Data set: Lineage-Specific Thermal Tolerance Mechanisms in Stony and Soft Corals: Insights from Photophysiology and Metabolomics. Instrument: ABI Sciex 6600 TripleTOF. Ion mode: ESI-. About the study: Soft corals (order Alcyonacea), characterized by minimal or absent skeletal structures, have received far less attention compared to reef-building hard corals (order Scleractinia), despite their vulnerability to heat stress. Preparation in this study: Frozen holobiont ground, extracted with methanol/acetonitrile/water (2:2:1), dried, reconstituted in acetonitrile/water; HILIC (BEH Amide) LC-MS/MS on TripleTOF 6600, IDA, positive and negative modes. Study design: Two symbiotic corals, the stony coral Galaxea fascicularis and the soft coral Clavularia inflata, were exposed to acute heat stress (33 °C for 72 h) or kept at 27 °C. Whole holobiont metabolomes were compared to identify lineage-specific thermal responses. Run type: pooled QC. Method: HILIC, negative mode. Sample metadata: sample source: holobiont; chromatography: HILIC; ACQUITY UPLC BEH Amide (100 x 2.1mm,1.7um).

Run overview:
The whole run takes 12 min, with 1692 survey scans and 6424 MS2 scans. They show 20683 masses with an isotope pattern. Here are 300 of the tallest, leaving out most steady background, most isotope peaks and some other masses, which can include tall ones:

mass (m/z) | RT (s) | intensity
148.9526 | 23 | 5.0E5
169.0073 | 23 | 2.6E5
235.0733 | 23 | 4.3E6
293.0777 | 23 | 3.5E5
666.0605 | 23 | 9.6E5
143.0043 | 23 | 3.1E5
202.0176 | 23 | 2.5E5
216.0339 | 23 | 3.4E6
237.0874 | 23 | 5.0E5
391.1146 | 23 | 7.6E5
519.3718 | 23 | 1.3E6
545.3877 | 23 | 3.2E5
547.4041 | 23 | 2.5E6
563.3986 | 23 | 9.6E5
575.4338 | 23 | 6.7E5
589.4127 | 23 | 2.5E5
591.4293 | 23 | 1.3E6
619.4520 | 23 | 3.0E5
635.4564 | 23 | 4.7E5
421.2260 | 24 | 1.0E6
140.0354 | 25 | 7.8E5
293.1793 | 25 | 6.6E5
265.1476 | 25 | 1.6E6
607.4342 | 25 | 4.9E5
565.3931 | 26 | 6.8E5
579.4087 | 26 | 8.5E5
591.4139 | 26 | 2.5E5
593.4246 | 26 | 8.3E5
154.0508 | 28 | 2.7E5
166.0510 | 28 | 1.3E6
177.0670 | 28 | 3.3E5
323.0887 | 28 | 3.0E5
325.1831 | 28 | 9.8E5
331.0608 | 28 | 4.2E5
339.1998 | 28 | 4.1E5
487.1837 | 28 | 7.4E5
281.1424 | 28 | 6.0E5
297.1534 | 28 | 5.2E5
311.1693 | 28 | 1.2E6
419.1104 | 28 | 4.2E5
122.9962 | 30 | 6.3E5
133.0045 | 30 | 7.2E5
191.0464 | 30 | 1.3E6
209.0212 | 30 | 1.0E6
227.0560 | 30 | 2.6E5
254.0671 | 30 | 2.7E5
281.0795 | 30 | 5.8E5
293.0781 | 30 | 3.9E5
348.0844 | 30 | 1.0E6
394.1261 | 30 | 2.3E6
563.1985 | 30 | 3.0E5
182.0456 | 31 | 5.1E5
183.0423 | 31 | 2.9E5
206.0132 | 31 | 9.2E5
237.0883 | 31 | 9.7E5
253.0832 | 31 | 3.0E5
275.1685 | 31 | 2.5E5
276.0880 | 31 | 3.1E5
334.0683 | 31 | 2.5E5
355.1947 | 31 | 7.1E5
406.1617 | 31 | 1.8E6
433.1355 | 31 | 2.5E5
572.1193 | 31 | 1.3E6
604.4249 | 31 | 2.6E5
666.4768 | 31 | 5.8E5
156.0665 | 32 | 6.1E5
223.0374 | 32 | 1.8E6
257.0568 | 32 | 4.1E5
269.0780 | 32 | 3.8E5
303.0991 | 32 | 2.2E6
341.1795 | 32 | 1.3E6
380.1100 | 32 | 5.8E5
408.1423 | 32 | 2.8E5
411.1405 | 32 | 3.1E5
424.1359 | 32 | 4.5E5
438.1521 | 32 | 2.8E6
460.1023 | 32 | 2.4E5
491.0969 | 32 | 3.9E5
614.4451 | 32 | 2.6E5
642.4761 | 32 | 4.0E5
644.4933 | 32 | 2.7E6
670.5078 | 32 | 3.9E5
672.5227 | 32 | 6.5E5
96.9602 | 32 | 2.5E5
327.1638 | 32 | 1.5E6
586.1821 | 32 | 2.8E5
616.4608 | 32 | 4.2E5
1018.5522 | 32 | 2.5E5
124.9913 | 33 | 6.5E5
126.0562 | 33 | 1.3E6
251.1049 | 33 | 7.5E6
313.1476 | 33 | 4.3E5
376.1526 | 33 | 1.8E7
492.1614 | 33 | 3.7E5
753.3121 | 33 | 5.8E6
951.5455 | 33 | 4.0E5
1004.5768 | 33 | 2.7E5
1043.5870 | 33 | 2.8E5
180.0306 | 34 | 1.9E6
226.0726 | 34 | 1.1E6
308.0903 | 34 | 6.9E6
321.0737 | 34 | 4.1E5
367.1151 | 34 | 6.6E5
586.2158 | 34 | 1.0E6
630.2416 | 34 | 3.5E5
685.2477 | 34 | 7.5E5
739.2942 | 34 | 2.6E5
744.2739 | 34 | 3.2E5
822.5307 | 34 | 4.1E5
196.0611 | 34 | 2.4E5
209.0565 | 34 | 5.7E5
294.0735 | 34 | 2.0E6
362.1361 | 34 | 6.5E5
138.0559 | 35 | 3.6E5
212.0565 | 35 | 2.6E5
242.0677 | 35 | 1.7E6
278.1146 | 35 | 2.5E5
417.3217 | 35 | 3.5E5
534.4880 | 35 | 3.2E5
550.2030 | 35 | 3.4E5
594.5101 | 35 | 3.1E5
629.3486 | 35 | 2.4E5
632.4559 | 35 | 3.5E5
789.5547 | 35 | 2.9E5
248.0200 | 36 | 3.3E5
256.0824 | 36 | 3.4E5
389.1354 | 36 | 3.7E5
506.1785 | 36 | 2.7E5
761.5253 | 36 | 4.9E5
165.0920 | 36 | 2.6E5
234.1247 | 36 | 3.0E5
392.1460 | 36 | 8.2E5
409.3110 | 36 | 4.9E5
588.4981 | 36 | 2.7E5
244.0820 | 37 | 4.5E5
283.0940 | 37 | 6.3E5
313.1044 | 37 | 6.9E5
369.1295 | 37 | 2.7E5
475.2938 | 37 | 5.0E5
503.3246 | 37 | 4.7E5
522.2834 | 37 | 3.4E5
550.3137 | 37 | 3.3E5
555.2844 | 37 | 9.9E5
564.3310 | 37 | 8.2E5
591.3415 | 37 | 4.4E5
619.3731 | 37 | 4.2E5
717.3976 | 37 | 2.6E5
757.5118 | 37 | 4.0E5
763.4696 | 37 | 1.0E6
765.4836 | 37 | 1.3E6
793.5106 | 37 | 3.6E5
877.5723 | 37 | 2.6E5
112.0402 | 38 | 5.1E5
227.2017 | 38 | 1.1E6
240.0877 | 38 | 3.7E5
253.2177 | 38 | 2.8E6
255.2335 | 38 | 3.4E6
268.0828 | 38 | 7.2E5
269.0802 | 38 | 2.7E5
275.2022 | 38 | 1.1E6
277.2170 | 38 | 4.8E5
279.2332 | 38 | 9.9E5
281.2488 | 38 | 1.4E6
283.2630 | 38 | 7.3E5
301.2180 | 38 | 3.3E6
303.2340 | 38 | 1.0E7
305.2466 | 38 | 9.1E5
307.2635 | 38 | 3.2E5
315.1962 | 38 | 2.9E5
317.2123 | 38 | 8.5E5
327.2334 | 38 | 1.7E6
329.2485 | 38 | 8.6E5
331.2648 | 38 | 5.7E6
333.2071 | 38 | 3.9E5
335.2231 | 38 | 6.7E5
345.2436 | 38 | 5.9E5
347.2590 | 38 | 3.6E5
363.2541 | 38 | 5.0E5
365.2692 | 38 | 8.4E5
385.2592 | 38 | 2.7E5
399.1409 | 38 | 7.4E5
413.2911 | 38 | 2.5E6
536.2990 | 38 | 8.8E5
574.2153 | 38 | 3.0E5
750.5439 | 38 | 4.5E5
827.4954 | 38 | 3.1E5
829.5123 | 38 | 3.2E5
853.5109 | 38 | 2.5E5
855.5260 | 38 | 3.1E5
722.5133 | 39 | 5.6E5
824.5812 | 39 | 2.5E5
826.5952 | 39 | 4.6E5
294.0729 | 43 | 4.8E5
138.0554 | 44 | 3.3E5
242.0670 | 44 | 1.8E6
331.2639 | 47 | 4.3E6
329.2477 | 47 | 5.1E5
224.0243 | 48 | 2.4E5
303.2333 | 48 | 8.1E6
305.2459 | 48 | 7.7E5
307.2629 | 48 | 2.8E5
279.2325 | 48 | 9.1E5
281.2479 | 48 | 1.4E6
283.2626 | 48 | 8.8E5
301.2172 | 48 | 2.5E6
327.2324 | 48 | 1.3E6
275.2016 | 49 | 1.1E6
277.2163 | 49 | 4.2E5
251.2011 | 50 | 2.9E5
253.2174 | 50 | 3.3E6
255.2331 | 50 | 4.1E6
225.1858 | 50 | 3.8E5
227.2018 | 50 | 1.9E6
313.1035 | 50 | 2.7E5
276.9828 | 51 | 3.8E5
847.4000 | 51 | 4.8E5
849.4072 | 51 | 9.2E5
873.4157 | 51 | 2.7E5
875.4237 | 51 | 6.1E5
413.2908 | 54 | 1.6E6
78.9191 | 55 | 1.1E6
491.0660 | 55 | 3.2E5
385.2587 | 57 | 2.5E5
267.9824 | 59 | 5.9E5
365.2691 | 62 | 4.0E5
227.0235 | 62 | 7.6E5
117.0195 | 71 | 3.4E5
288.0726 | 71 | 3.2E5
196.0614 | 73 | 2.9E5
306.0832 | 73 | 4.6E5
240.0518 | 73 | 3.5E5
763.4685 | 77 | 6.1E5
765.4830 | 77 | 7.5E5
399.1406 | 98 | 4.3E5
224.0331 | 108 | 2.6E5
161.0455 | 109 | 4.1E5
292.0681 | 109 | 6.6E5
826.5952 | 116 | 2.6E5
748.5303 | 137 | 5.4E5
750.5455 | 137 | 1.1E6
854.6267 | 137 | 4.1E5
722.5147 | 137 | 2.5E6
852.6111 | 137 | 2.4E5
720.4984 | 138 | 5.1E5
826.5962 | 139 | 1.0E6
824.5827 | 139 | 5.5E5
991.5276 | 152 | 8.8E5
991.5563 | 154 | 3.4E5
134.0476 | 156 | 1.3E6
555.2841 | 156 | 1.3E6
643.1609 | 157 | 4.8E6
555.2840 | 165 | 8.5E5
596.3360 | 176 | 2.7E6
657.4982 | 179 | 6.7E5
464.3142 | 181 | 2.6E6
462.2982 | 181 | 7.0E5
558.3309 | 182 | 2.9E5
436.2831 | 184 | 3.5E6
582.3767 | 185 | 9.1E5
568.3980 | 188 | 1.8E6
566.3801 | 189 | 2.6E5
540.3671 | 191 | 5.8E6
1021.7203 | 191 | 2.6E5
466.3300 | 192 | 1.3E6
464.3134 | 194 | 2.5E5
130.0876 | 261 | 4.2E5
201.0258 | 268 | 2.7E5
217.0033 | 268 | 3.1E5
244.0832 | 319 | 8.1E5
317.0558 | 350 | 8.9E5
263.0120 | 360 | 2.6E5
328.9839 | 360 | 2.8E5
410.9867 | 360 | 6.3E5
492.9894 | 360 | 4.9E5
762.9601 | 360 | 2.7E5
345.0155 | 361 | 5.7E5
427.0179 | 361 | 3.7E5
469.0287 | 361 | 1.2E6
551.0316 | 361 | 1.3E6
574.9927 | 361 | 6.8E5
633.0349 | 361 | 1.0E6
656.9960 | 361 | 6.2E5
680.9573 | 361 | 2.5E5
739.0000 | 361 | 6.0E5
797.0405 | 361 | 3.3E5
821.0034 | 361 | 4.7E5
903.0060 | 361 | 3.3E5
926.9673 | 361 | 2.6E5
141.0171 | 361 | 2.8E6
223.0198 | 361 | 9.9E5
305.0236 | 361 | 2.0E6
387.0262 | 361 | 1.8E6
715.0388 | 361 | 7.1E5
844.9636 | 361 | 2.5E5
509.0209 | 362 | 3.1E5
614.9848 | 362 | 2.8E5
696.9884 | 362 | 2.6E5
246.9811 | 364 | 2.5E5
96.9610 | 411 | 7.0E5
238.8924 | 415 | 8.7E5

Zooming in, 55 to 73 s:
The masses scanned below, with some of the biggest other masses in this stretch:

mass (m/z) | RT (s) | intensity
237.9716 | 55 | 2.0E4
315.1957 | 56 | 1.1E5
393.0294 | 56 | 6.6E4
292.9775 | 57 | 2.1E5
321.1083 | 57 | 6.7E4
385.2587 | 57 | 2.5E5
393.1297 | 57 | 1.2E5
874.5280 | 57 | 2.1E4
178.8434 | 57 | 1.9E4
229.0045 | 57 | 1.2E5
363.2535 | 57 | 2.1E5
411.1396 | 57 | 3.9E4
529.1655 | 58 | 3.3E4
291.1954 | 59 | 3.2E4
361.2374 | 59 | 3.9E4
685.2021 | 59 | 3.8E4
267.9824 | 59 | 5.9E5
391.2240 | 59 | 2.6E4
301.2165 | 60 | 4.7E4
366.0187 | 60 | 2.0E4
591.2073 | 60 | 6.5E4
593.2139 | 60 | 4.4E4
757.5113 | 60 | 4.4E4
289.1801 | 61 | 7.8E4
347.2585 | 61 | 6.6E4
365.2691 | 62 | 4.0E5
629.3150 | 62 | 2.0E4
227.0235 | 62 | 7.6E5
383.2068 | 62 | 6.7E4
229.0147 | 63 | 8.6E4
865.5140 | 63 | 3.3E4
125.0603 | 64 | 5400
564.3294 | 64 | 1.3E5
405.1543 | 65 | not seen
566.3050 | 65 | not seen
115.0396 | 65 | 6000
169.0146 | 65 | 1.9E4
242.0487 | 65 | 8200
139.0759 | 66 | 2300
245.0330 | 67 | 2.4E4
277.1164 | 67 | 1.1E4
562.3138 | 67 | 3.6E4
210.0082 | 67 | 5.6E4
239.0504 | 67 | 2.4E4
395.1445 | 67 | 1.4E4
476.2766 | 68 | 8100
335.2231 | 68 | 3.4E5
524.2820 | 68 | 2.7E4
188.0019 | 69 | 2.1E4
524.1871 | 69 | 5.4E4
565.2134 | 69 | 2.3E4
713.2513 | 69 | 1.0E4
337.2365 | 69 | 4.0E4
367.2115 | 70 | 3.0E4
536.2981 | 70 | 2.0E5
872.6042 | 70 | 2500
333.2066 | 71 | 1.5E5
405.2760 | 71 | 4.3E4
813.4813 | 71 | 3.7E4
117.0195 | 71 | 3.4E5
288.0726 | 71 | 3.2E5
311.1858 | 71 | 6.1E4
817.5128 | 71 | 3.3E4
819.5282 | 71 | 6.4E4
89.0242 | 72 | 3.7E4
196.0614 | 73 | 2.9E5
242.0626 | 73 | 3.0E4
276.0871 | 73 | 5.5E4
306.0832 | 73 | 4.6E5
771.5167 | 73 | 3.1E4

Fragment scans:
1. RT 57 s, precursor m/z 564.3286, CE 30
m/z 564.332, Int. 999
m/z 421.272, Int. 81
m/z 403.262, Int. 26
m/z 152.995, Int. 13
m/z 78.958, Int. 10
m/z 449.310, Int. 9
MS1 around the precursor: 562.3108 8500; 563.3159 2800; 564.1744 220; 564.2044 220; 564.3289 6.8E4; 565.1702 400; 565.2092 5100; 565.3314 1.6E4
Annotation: Likely formula C27H52NO9P ([M-H]-, ion C27H51NO9P-). Confidence 0.96.
Fragment ions: 564.332 C27H51NO9P- (precursor); 421.272 C21H42O6P-; 403.262 C21H40O5P-; 152.995 C3H6O5P-; 78.958 O3P-

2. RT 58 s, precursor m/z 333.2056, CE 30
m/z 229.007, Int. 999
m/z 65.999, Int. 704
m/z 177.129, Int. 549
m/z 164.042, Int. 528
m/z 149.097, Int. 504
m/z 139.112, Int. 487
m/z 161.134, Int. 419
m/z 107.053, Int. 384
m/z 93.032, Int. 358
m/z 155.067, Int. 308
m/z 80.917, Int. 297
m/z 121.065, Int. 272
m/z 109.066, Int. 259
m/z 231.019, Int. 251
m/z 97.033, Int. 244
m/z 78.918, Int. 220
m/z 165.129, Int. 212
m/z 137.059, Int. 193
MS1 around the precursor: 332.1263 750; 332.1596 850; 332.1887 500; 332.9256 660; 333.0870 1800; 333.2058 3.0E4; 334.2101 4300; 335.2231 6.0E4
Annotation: Composition C20H29O4-; not identified further. This scan alone may not settle the call. Some main peaks are unassigned, so the spectrum may be mixed.

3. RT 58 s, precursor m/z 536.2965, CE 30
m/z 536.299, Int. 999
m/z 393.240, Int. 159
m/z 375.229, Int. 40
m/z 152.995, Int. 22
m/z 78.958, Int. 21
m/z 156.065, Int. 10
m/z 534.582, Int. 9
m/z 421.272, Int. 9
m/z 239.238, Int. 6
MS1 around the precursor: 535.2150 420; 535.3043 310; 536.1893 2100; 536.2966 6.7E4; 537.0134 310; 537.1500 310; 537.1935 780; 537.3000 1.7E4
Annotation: Likely formula C25H48NO9P ([M-H]-, ion C25H47NO9P-). Confidence 0.85.
Fragment ions: 536.299 C25H47NO9P- (precursor); 421.272 C21H42O6P-; 393.240 C19H38O6P-; 375.229 C19H36O5P-; 239.238 C16H31O-; 156.065 C7H10NO3-; 152.995 C3H6O5P-; 78.958 O3P-

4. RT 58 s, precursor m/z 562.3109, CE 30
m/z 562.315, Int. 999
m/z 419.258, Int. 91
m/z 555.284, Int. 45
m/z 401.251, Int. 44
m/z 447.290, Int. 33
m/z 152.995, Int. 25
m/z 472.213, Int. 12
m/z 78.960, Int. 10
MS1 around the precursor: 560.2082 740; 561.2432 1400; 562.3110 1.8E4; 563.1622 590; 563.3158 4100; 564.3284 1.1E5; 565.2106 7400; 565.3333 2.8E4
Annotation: Likely formula C27H50NO9P ([M-H]-, ion C27H49NO9P-). Confidence 0.71.
Fragment ions: 562.315 C27H49NO9P- (precursor); 152.995 C3H6O5P-; 78.960 O3P-

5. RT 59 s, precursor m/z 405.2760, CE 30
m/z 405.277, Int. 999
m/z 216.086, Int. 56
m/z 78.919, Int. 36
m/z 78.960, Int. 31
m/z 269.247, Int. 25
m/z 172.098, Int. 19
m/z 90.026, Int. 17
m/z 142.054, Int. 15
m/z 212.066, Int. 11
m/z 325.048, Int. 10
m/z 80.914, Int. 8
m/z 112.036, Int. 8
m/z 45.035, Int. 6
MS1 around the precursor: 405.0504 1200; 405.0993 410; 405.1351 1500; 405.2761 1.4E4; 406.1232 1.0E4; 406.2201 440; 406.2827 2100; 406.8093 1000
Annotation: Ion formula probably C21H42O5P-. This scan alone may not settle the call.

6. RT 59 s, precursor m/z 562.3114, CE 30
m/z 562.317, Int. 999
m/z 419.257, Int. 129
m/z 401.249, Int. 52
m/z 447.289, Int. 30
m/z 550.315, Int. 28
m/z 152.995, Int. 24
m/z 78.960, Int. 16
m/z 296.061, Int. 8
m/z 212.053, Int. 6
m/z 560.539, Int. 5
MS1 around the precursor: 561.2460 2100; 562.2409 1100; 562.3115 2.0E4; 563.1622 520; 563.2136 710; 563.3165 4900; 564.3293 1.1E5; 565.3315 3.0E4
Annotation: Likely formula C27H50NO9P ([M-H]-, ion C27H49NO9P-). Confidence 0.72.
Fragment ions: 562.317 C27H49NO9P- (precursor); 447.289 C23H44O6P-; 419.257 C21H40O6P-; 152.995 C3H6O5P-; 78.960 O3P-

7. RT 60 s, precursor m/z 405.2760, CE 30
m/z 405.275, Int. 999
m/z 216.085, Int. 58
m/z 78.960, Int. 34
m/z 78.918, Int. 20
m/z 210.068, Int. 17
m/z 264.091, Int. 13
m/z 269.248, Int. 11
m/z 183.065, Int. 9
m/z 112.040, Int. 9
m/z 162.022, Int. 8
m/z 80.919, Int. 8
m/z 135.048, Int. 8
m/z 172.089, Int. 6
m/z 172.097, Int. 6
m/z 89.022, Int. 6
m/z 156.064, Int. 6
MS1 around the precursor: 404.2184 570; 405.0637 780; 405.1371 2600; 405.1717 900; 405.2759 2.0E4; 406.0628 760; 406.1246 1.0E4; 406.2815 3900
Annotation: Ion formula probably C21H42O5P-. This scan alone may not settle the call.

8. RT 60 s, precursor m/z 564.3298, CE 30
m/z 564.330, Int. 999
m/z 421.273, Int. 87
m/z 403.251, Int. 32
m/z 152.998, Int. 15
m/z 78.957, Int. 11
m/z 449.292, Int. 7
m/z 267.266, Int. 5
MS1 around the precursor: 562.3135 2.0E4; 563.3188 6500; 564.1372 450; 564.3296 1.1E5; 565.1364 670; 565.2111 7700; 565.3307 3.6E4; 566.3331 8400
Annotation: Likely formula C27H52NO9P ([M-H]-, ion C27H51NO9P-). Confidence 0.97.
Fragment ions: 564.330 C27H51NO9P- (precursor); 449.292 C26H41O6-; 421.273 C21H42O6P-; 403.251 C24H35O5-

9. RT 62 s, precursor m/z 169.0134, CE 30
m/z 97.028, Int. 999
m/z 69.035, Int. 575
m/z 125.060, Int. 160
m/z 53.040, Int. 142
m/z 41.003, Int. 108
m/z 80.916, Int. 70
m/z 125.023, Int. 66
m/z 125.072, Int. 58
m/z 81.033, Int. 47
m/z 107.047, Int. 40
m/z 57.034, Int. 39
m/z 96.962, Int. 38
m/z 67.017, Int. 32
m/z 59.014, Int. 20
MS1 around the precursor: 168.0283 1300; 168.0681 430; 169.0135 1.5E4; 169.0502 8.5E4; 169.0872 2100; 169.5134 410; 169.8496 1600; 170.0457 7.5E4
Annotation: Likely formula C7H6O5 ([M-H]-, ion C7H5O5-). Confidence 0.98.
Fragment ions: 125.023 C6H5O3- (CO2 lost); 97.028 C5H5O2- (C2O3 lost); 81.033 C5H5O- (C2O4 lost); 69.035 C4H5O- (C3O4 lost); 53.040 C4H5-; 41.003 C2HO-

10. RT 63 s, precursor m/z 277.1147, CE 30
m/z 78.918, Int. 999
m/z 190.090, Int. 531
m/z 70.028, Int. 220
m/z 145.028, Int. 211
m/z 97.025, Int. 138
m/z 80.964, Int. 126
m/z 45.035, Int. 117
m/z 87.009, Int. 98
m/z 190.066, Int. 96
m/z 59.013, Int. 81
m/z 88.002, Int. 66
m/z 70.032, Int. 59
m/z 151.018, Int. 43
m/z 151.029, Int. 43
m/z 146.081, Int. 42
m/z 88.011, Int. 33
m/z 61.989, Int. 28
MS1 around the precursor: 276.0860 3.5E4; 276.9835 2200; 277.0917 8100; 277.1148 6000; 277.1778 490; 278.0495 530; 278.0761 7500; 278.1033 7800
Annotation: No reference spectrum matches. No confident formula. By mass alone: 87.009 C3H3O3-, 59.013 C2H3O2-, 45.035 C2H5O-. The spectrum may be mixed.

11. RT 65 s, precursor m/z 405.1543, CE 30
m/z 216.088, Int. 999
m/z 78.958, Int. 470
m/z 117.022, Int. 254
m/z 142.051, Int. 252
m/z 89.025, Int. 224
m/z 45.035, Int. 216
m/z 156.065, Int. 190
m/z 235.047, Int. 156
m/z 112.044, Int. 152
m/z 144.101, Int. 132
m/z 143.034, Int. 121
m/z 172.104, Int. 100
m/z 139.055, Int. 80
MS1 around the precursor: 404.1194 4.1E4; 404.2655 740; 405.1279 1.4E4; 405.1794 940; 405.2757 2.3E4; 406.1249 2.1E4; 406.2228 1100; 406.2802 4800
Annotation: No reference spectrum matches. No confident formula. By mass alone: 142.051 C6H8NO3-, 45.035 C2H5O-.

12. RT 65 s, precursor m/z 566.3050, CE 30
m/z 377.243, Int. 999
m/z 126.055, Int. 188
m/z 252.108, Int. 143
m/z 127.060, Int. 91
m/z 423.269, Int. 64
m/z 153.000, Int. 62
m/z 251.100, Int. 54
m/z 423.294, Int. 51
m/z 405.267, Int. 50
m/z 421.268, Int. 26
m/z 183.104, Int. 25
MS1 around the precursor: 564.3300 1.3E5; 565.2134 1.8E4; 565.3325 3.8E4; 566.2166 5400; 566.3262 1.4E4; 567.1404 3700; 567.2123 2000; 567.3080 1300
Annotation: Ion formula probably C26H49NO10P-. Confidence 0.54.
Fragment ions: 423.269 C24H40O4P-; 405.267 C24H37O5-; 377.243 C19H38O5P-; 252.108 C9H18NO7-; 126.055 C6H8NO2-

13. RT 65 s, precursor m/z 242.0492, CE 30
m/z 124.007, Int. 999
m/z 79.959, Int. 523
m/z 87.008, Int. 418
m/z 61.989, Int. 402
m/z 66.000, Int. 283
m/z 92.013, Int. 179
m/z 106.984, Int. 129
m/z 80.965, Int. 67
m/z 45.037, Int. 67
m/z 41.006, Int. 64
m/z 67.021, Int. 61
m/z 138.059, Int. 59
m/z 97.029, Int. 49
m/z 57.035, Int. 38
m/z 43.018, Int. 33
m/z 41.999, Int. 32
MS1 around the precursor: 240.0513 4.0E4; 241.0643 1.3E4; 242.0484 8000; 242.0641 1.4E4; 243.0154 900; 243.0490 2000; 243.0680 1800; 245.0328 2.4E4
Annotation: Ion formula probably C10H12NO4S-. Confidence 0.81. Class: Benzene and substituted derivatives. The spectrum may be mixed.
Fragment ions: 124.007 C2H6NO3S-; 97.029 C5H5O2-; 87.008 C3H3O3-

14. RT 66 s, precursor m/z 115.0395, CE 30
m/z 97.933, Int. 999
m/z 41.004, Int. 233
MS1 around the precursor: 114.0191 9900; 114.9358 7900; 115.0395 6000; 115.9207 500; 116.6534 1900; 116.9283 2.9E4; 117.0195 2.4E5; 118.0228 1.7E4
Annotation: Ion formula probably C5H7O3-. Some main peaks are unassigned, so the spectrum may be mixed. The spectrum may be mixed.

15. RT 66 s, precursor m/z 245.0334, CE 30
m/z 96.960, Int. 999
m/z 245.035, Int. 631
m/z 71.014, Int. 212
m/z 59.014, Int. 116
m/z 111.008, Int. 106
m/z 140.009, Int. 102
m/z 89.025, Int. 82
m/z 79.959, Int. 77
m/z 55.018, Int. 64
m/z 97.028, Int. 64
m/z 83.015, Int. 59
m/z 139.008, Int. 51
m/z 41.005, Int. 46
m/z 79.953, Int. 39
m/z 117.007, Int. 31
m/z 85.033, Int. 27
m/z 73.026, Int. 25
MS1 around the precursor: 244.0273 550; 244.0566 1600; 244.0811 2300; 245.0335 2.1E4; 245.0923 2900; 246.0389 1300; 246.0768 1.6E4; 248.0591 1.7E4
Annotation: Ion formula probably C6H13O8S-. Confidence 0.68.
Fragment ions: 245.035 C6H13O8S- (precursor); 139.008 C3H7O4S-; 111.008 C5H3O3-; 97.028 C5H5O2-; 96.960 HO4S-; 89.025 C3H5O3-; 83.015 C4H3O2-; 71.014 C3H3O2-; 59.014 C2H3O2-; 55.018 C3H3O-; 41.005 C2HO-

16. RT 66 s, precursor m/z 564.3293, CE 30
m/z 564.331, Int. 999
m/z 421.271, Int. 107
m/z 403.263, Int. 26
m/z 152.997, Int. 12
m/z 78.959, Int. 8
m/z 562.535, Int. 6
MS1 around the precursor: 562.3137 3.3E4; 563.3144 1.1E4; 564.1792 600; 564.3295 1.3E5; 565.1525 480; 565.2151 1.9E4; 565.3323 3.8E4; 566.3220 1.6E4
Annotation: Likely formula C27H52NO9P ([M-H]-, ion C27H51NO9P-). Confidence 0.96.
Fragment ions: 564.331 C27H51NO9P- (precursor); 421.271 C21H42O6P-; 403.263 C21H40O5P-; 152.997 C3H6O5P-; 78.959 O3P-

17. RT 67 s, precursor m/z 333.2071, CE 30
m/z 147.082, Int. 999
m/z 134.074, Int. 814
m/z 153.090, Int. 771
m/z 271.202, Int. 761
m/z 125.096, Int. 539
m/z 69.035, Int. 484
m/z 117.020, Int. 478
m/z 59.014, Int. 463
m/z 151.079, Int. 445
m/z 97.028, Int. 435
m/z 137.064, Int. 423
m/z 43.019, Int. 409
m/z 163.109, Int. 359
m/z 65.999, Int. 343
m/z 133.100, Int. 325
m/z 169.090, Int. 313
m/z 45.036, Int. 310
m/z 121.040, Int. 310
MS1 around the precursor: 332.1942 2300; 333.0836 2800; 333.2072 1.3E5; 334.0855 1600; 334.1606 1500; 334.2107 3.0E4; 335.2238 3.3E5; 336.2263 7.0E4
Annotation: Ion formula probably C20H29O4-. Some main peaks are unassigned, so the spectrum may be mixed.

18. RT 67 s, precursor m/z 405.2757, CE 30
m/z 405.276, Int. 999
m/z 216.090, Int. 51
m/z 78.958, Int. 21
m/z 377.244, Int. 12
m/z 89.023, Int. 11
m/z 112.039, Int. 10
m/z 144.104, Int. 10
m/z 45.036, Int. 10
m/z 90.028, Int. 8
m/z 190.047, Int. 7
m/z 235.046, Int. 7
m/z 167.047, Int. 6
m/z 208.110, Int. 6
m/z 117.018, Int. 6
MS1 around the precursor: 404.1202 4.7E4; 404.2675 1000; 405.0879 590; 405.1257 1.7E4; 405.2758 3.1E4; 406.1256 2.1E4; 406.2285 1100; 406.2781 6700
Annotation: Ion formula probably C21H42O5P-. This scan alone may not settle the call. Confidence 0.77.
Fragment ions: 405.276 C21H42O5P- (precursor); 377.244 C19H38O5P- (C2H4 lost); 167.047 C5H12O4P-; 78.958 O3P-; 45.036 C2H5O-

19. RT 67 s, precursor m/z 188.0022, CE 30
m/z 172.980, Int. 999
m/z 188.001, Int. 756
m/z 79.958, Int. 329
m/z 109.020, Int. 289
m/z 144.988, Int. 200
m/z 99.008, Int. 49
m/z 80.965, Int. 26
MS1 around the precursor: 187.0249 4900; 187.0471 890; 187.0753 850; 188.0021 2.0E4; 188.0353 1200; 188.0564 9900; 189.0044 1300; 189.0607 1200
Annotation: Likely formula C6H7NO4S ([M-H]-, ion C6H6NO4S-). Confidence 1.00.
Structure candidates for C6H7NO4S [M-H]-, most likely first: 5-methoxypyridine-3-sulfonic acid, COc1cncc(S(=O)(=O)O)c1: 0.22; 6-methoxypyridine-3-sulfonic acid, COc1ccc(S(=O)(=O)O)cn1: 0.17; other: 0.61
Fragment ions: 188.001 C6H6NO4S- (precursor); 99.008 C4H3O3- (C2H3NOS lost)

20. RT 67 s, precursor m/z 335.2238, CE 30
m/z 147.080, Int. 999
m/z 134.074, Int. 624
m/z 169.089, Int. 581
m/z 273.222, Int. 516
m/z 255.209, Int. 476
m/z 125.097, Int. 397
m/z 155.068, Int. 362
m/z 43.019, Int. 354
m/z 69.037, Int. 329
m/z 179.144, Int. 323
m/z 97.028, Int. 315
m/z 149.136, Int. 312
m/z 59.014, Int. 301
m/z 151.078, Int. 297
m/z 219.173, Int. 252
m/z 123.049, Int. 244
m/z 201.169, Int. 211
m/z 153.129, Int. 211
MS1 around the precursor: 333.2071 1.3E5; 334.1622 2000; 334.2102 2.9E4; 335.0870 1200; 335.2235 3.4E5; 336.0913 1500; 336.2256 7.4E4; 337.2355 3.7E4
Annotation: Composition C20H31O4-; not identified further. Confidence 1.00.
Fragment ions: 273.222 C19H29O- (CH2O3 lost); 255.209 C19H27- (CH4O4 lost); 219.173 C15H23O-; 179.144 C12H19O-; 153.129 C10H17O-; 147.080 C10H11O-; 125.097 C8H13O-; 97.028 C5H5O2-; 59.014 C2H3O2-; 43.019 C2H3O-

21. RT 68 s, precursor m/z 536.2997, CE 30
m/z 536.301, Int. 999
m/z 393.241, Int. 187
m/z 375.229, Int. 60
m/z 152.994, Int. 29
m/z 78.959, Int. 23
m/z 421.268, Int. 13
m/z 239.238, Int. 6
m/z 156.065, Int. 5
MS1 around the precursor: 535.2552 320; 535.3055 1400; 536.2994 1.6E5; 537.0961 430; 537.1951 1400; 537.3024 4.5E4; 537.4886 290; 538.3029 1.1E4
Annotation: Likely formula C25H48NO9P ([M-H]-, ion C25H47NO9P-). Confidence 0.85.
Fragment ions: 536.301 C25H47NO9P- (precursor); 393.241 C19H38O6P-; 375.229 C19H36O5P-; 152.994 C3H6O5P-; 78.959 O3P-

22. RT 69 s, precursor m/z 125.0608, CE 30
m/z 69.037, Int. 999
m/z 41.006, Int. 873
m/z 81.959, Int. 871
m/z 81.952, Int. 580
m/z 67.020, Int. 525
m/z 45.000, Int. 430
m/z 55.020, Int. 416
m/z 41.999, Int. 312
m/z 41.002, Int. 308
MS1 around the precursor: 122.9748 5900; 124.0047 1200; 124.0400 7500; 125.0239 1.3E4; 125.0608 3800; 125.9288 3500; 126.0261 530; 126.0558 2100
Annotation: Ion formula probably C7H9O2-. Some main peaks are unassigned, so the spectrum may be mixed. The spectrum may be mixed.

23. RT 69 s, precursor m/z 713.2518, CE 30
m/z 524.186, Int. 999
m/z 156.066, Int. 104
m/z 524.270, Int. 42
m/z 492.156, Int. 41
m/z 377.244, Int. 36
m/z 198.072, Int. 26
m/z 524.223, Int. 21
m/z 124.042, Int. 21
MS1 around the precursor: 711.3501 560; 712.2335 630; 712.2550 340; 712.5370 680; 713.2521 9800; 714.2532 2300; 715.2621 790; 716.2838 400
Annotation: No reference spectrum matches. Formula candidates: C30H41N4O16- 0.13.

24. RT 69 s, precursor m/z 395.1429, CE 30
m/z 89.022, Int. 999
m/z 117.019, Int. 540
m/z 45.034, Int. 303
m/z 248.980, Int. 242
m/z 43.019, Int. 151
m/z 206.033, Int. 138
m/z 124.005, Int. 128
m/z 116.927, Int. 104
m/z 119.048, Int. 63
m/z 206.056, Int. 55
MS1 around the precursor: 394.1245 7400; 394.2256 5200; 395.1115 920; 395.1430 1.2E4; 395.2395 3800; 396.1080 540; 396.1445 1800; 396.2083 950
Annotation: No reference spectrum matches. No confident formula. By mass alone: 45.034 C2H5O-, 43.019 C2H3O-.

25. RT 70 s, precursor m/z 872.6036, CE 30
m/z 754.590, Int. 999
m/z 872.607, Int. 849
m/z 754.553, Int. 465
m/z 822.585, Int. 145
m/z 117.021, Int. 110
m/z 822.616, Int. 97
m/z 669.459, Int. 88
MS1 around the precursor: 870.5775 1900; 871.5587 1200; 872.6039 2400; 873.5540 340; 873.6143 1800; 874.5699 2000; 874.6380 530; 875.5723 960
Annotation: Composition C47H87NO11P-; not identified further. This ion alone may not settle the call.

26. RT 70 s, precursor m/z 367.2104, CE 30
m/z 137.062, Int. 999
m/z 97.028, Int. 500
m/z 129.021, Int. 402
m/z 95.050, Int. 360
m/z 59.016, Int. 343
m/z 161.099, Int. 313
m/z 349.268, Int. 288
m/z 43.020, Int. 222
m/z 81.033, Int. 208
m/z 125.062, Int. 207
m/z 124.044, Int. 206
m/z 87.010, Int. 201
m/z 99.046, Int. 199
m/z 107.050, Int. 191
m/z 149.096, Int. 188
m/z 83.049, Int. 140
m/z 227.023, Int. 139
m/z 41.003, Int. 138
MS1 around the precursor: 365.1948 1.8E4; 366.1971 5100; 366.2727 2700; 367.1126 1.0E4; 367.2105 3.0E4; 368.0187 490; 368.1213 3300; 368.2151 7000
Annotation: Likely formula C20H32O6 ([M-H]-, ion C20H31O6-). This scan alone may not settle the call. Confidence 0.86.
Fragment ions: 149.096 C10H13O-; 137.062 C8H9O2-; 129.021 C5H5O4-; 107.050 C7H7O-; 99.046 C5H7O2-; 97.028 C5H5O2-; 95.050 C6H7O-; 87.010 C3H3O3-; 83.049 C5H7O-; 43.020 C2H3O-; 41.003 C2HO-

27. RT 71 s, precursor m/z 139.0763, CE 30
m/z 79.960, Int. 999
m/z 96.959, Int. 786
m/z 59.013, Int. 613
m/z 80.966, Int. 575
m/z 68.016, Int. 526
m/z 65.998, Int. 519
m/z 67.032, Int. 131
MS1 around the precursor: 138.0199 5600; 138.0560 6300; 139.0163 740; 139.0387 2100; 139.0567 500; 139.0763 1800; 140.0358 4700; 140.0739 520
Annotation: Ion formula probably C8H11O2-. This scan alone may not settle the call. Some main peaks are unassigned, so the spectrum may be mixed. The spectrum may be mixed.

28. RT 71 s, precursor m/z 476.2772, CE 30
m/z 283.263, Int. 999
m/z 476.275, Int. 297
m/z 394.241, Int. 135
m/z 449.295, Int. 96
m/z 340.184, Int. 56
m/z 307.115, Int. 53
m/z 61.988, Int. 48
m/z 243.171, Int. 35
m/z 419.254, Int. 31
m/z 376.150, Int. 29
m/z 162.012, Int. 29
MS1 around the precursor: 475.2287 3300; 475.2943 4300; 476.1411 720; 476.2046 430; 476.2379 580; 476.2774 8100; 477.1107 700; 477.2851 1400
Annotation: Ion formula probably C23H43NO7P-. This ion alone may not settle the call. Confidence 0.81.
Fragment ions: 476.275 C23H43NO7P- (precursor); 283.263 C18H35O2-

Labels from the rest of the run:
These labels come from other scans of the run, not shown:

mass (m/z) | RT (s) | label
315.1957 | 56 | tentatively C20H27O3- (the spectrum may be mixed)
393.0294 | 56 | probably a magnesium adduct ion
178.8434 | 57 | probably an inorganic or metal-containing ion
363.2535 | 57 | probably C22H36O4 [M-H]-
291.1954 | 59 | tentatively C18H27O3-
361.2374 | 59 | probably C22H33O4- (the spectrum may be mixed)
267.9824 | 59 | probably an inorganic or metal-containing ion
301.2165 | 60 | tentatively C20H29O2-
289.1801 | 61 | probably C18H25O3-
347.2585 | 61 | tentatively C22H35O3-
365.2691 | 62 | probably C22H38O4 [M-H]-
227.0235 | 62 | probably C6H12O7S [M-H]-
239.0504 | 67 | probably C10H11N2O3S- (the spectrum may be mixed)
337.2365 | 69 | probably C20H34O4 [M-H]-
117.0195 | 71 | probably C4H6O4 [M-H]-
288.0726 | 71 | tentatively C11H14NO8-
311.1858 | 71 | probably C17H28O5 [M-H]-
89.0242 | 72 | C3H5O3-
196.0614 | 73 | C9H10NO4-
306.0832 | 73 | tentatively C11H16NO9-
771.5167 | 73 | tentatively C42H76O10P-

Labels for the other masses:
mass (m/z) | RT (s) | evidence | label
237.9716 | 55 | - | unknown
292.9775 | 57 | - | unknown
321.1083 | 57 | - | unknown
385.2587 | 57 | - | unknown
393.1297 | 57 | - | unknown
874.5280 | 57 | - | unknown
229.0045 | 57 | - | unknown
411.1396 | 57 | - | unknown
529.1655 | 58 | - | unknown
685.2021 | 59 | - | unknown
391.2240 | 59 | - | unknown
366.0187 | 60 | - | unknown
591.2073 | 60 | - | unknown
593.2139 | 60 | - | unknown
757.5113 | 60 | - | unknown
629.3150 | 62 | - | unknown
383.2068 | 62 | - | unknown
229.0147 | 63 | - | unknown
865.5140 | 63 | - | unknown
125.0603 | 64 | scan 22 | tentatively C7H9O2- (the spectrum may be mixed)
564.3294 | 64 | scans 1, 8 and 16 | probably C27H52NO9P [M-H]-
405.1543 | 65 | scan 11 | unknown
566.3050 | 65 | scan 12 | tentatively C26H49NO10P- (not in the survey scan, so doubtful)
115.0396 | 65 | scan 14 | tentatively C5H7O3- (the spectrum may be mixed)
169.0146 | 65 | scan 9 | probably C7H6O5 [M-H]-
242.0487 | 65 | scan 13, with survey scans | probably an isotope peak of 240.0518, and not the ion that its scan alone suggests
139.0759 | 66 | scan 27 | tentatively C8H11O2- (the spectrum may be mixed)
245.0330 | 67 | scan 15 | tentatively C6H13O8S-
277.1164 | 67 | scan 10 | unknown
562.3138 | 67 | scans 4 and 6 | probably C27H50NO9P [M-H]-
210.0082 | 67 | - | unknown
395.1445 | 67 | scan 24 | unknown
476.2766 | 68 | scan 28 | tentatively C23H43NO7P-
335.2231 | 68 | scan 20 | C20H31O4-
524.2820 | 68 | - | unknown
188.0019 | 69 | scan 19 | probably C6H7NO4S [M-H]-
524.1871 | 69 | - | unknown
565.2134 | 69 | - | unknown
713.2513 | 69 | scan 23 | unknown
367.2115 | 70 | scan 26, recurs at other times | probably C20H32O6 [M-H]- (perhaps background, or a peak's tail)
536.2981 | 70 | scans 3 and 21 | probably C25H48NO9P [M-H]-
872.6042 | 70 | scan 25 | probably C47H87NO11P-
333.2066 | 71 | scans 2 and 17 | probably C20H29O4- (the spectrum may be mixed)
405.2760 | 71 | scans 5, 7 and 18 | tentatively C21H42O5P-
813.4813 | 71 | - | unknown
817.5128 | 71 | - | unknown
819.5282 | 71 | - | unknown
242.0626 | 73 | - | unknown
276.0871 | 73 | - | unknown